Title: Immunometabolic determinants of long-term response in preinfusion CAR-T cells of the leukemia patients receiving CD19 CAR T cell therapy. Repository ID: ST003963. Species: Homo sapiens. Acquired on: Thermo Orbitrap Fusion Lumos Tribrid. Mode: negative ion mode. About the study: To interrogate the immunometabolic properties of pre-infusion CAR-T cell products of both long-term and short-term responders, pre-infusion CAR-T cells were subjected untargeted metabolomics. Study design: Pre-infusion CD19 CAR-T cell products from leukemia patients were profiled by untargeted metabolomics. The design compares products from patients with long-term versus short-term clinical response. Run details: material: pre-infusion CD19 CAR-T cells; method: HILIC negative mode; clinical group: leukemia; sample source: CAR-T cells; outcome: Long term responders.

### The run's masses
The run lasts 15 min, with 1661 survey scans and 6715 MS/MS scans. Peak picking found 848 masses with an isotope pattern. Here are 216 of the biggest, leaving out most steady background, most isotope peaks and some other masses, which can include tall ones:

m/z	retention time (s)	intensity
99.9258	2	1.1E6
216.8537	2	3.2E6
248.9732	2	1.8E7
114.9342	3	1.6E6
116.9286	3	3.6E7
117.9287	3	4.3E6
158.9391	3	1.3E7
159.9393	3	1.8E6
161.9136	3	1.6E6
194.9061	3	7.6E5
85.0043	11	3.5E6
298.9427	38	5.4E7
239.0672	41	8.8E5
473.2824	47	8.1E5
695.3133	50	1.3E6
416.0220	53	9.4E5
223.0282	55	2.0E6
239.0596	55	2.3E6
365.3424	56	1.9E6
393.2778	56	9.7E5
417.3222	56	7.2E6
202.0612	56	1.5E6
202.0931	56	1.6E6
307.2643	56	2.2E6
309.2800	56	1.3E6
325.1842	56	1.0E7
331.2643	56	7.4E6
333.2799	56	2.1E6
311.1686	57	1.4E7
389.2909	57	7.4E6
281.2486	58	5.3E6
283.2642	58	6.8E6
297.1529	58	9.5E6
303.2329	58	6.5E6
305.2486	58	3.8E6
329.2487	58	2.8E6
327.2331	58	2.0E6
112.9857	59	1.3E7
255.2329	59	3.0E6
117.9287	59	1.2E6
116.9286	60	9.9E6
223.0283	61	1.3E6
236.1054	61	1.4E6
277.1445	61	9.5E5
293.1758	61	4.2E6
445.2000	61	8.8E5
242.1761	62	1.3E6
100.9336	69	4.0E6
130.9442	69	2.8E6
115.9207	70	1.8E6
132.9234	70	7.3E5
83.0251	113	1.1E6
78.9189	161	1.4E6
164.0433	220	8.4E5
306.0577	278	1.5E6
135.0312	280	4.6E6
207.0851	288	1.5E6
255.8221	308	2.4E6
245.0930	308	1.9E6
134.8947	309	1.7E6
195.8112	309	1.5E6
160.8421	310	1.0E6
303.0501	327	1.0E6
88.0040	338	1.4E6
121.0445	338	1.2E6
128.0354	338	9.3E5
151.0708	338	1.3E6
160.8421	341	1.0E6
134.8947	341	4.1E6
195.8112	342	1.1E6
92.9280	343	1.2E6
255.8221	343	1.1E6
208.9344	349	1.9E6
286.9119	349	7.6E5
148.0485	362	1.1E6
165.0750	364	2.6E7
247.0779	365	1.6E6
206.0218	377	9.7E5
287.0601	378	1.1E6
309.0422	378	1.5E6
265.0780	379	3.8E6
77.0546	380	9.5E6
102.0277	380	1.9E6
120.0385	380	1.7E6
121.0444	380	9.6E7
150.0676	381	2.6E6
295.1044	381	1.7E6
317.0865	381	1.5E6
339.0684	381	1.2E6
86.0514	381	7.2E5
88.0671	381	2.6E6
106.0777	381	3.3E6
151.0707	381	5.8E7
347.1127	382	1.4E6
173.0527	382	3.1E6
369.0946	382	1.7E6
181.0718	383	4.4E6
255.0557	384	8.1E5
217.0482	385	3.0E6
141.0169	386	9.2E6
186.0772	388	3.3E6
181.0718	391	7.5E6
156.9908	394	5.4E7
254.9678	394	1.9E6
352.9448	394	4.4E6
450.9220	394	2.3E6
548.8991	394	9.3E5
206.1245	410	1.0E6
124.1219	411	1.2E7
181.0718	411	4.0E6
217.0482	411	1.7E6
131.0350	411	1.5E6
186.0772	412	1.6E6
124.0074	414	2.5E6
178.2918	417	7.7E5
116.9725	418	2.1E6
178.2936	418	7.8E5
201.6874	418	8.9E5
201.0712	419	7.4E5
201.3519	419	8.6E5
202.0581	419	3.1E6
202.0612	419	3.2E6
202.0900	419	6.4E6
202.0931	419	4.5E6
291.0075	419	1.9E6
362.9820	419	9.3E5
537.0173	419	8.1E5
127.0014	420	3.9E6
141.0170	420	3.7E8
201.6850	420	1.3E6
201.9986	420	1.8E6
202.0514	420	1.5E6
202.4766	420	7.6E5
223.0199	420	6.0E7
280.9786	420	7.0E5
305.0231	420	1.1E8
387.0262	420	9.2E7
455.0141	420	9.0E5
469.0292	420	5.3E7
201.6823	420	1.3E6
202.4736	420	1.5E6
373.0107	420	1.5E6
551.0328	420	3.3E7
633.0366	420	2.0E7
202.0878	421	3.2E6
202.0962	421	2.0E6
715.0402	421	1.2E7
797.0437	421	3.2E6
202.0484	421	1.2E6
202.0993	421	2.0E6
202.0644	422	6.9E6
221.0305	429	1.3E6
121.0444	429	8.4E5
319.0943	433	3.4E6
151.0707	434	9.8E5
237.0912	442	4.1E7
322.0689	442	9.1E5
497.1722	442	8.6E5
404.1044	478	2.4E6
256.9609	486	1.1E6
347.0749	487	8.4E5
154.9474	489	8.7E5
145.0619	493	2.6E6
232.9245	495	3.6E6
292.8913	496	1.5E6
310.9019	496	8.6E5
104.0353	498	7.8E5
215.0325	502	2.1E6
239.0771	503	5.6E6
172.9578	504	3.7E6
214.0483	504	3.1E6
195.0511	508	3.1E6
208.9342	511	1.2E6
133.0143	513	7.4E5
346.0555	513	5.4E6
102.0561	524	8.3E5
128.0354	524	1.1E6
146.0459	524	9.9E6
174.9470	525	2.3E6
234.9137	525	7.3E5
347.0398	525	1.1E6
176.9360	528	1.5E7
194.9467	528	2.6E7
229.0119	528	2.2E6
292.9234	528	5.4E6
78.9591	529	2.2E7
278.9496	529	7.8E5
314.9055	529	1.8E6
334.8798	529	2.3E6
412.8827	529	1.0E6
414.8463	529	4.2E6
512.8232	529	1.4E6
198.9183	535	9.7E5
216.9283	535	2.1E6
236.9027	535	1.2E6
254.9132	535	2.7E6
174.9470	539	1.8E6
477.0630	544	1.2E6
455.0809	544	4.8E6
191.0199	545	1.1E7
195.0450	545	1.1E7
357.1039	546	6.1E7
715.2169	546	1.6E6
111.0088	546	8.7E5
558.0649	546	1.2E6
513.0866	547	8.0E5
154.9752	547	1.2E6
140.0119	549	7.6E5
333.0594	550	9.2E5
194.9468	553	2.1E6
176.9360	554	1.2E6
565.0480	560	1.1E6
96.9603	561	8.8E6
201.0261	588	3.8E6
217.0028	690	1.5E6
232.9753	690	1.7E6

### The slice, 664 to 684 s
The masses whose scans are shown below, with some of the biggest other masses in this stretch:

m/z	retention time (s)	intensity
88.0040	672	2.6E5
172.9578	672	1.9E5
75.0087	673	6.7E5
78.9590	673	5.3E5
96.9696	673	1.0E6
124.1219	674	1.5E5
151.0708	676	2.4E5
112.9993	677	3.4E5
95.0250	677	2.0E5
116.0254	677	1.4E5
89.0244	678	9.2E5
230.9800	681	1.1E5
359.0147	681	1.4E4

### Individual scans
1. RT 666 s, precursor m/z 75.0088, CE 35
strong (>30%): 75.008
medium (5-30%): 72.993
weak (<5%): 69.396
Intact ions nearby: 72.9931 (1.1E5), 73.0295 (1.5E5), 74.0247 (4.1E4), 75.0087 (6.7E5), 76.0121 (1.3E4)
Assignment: Ion formula C2H3O3-; adduct and structure open. This scan alone may not settle the call.

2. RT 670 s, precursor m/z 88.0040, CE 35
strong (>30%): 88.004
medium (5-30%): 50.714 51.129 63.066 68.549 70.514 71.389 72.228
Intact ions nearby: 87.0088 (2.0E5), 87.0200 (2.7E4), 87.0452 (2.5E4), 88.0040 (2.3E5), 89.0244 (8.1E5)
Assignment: Ion formula C2H2NO3-; adduct and structure open. This scan alone may not settle the call.

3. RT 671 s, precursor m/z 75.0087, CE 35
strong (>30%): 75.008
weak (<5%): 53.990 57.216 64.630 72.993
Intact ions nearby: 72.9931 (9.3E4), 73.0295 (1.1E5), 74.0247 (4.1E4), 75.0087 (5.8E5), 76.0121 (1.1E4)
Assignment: Ion formula C2H3O3-; adduct and structure open. This scan alone may not settle the call.

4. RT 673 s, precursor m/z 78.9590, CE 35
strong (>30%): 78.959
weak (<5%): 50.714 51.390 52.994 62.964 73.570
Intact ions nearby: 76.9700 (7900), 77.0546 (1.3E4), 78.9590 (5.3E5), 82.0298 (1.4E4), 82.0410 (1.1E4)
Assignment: Tentative composition CClO2-. This scan alone may not settle the call.

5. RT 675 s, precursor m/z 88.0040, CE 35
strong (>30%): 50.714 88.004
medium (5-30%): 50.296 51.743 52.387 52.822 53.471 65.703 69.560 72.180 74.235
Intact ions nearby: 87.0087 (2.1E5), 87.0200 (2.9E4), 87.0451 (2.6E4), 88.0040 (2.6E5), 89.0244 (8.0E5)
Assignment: Ion formula C2H2NO3-; adduct and structure open. This scan alone may not settle the call. Some main peaks are unassigned, so the spectrum may be mixed.

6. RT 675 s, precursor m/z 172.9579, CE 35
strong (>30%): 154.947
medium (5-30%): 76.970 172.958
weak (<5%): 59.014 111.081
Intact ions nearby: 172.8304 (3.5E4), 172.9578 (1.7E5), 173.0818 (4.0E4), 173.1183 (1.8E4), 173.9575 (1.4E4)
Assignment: Likely inorganic or metal-containing ion. (p = 0.80)

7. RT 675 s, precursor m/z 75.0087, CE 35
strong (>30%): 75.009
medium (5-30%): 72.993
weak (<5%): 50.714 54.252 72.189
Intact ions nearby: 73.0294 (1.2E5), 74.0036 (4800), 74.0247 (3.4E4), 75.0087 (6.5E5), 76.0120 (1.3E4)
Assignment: Ion formula C2H3O3-; adduct and structure open. This scan alone may not settle the call.

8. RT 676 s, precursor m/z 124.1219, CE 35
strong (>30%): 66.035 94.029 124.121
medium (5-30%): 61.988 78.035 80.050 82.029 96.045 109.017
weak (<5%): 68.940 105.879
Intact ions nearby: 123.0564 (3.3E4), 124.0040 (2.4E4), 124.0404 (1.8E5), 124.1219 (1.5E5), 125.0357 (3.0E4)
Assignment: Not annotated. The spectrum may be mixed.

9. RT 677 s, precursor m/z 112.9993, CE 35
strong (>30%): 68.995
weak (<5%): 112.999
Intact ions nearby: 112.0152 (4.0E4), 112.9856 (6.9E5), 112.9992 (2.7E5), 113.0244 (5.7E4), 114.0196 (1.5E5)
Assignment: Ion formula C3HN2O3-; adduct and structure open. Some main peaks are unassigned, so the spectrum may be mixed. The spectrum may be mixed.

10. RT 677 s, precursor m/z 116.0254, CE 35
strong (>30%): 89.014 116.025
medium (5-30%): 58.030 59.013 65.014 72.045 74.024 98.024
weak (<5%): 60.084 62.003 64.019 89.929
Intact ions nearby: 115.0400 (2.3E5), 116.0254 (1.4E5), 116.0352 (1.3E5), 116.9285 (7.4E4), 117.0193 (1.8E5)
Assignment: Mass differences fit HCN to 89.014. C6H2N3-; most likely C6H3N3 as [M-H]-. No structure assigned. The spectrum may be mixed.

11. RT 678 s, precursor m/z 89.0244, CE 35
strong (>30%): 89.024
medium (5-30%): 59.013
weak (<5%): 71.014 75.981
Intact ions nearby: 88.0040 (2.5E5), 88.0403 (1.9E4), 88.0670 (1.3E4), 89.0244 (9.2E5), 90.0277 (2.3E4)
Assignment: Mass differences fit H2O to 71.014, CH2O to 59.013. C3H5O3-; most likely C3H6O3 as [M-H]-. No structure assigned. (p = 0.89).
Possible structures for C3H6O3 [M-H]- (probability):
  2-methyloxirane-2,3-diol, CC1(O)OC1O 0.26
  Dihydroxyacetone, O=C(CO)CO 0.11
  cyclopropane-1,1,2-triol, OC1CC1(O)O 0.10
  Methoxyacetic acid, COCC(=O)O 0.08
  2-(hydroxymethyl)oxiran-2-ol, OCC1(O)CO1 0.04
  other 0.41

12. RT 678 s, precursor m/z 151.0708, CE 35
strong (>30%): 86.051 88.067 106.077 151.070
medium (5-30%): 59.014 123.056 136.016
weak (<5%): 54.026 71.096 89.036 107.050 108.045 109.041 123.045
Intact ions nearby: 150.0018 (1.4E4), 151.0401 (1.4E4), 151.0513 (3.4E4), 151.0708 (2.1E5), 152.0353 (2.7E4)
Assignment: By mass alone: 59.014 C2H3O2-.

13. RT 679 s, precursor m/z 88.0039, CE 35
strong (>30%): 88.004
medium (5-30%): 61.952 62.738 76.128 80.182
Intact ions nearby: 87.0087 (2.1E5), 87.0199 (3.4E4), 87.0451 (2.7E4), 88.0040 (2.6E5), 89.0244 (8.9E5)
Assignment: Ion formula C2H2NO3-; adduct and structure open. This scan alone may not settle the call.

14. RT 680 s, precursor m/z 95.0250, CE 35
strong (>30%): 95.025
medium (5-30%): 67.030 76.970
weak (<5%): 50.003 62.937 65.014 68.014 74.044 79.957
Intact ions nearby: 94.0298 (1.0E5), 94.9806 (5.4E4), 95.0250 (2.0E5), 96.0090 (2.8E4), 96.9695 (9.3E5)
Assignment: Mass differences fit HCN to 68.014, CO to 67.030, CH3NO to 50.003. C4H3N2O-; most likely C4H4N2O as [M-H]-. No structure assigned.

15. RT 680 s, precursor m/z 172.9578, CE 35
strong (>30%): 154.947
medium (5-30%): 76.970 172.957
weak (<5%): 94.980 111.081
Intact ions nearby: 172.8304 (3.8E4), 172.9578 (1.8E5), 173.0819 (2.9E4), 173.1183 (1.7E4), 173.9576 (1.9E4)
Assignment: Likely inorganic or metal-containing ion. (p = 0.80)

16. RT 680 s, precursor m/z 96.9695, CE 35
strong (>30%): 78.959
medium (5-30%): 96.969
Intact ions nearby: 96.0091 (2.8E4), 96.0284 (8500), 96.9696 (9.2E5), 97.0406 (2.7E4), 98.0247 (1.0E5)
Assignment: Mass differences fit H2O to 78.959. Tentative composition CH2ClO3-. Another ion of the same compound would help confirm this. (p = 0.69)

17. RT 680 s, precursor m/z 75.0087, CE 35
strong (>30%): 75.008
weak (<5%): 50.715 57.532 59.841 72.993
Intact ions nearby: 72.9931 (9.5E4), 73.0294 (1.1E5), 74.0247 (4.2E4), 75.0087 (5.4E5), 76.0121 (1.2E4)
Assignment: Ion formula C2H3O3-; adduct and structure open. This scan alone may not settle the call.

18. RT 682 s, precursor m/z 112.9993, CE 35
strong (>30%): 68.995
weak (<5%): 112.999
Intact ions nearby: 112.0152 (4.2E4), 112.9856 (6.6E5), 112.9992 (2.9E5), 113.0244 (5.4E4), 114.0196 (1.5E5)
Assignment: Ion formula C3HN2O3-; adduct and structure open. Some main peaks are unassigned, so the spectrum may be mixed. The spectrum may be mixed.

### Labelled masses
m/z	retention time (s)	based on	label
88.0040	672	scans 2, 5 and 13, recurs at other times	probably C2H2NO3- (perhaps background, or a peak's tail)
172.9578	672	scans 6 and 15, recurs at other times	probably an inorganic or metal-containing ion (perhaps background, or a peak's tail)
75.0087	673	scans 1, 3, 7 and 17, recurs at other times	probably C2H3O3- (perhaps background, or a peak's tail)
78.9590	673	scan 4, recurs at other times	tentatively CClO2- (perhaps background, or a peak's tail)
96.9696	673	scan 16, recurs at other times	tentatively CH2ClO3- (perhaps background, or a peak's tail)
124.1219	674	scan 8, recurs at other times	not assigned (perhaps background, or a peak's tail)
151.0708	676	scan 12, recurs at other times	not assigned (perhaps background, or a peak's tail)
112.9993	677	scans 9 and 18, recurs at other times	probably C3HN2O3- (the spectrum may be mixed) (perhaps background, or a peak's tail)
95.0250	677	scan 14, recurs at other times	probably C4H4N2O [M-H]- (perhaps background, or a peak's tail)
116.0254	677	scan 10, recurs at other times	probably C6H3N3 [M-H]- (the spectrum may be mixed) (perhaps background, or a peak's tail)
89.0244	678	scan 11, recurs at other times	probably C3H6O3 [M-H]- (perhaps background, or a peak's tail)
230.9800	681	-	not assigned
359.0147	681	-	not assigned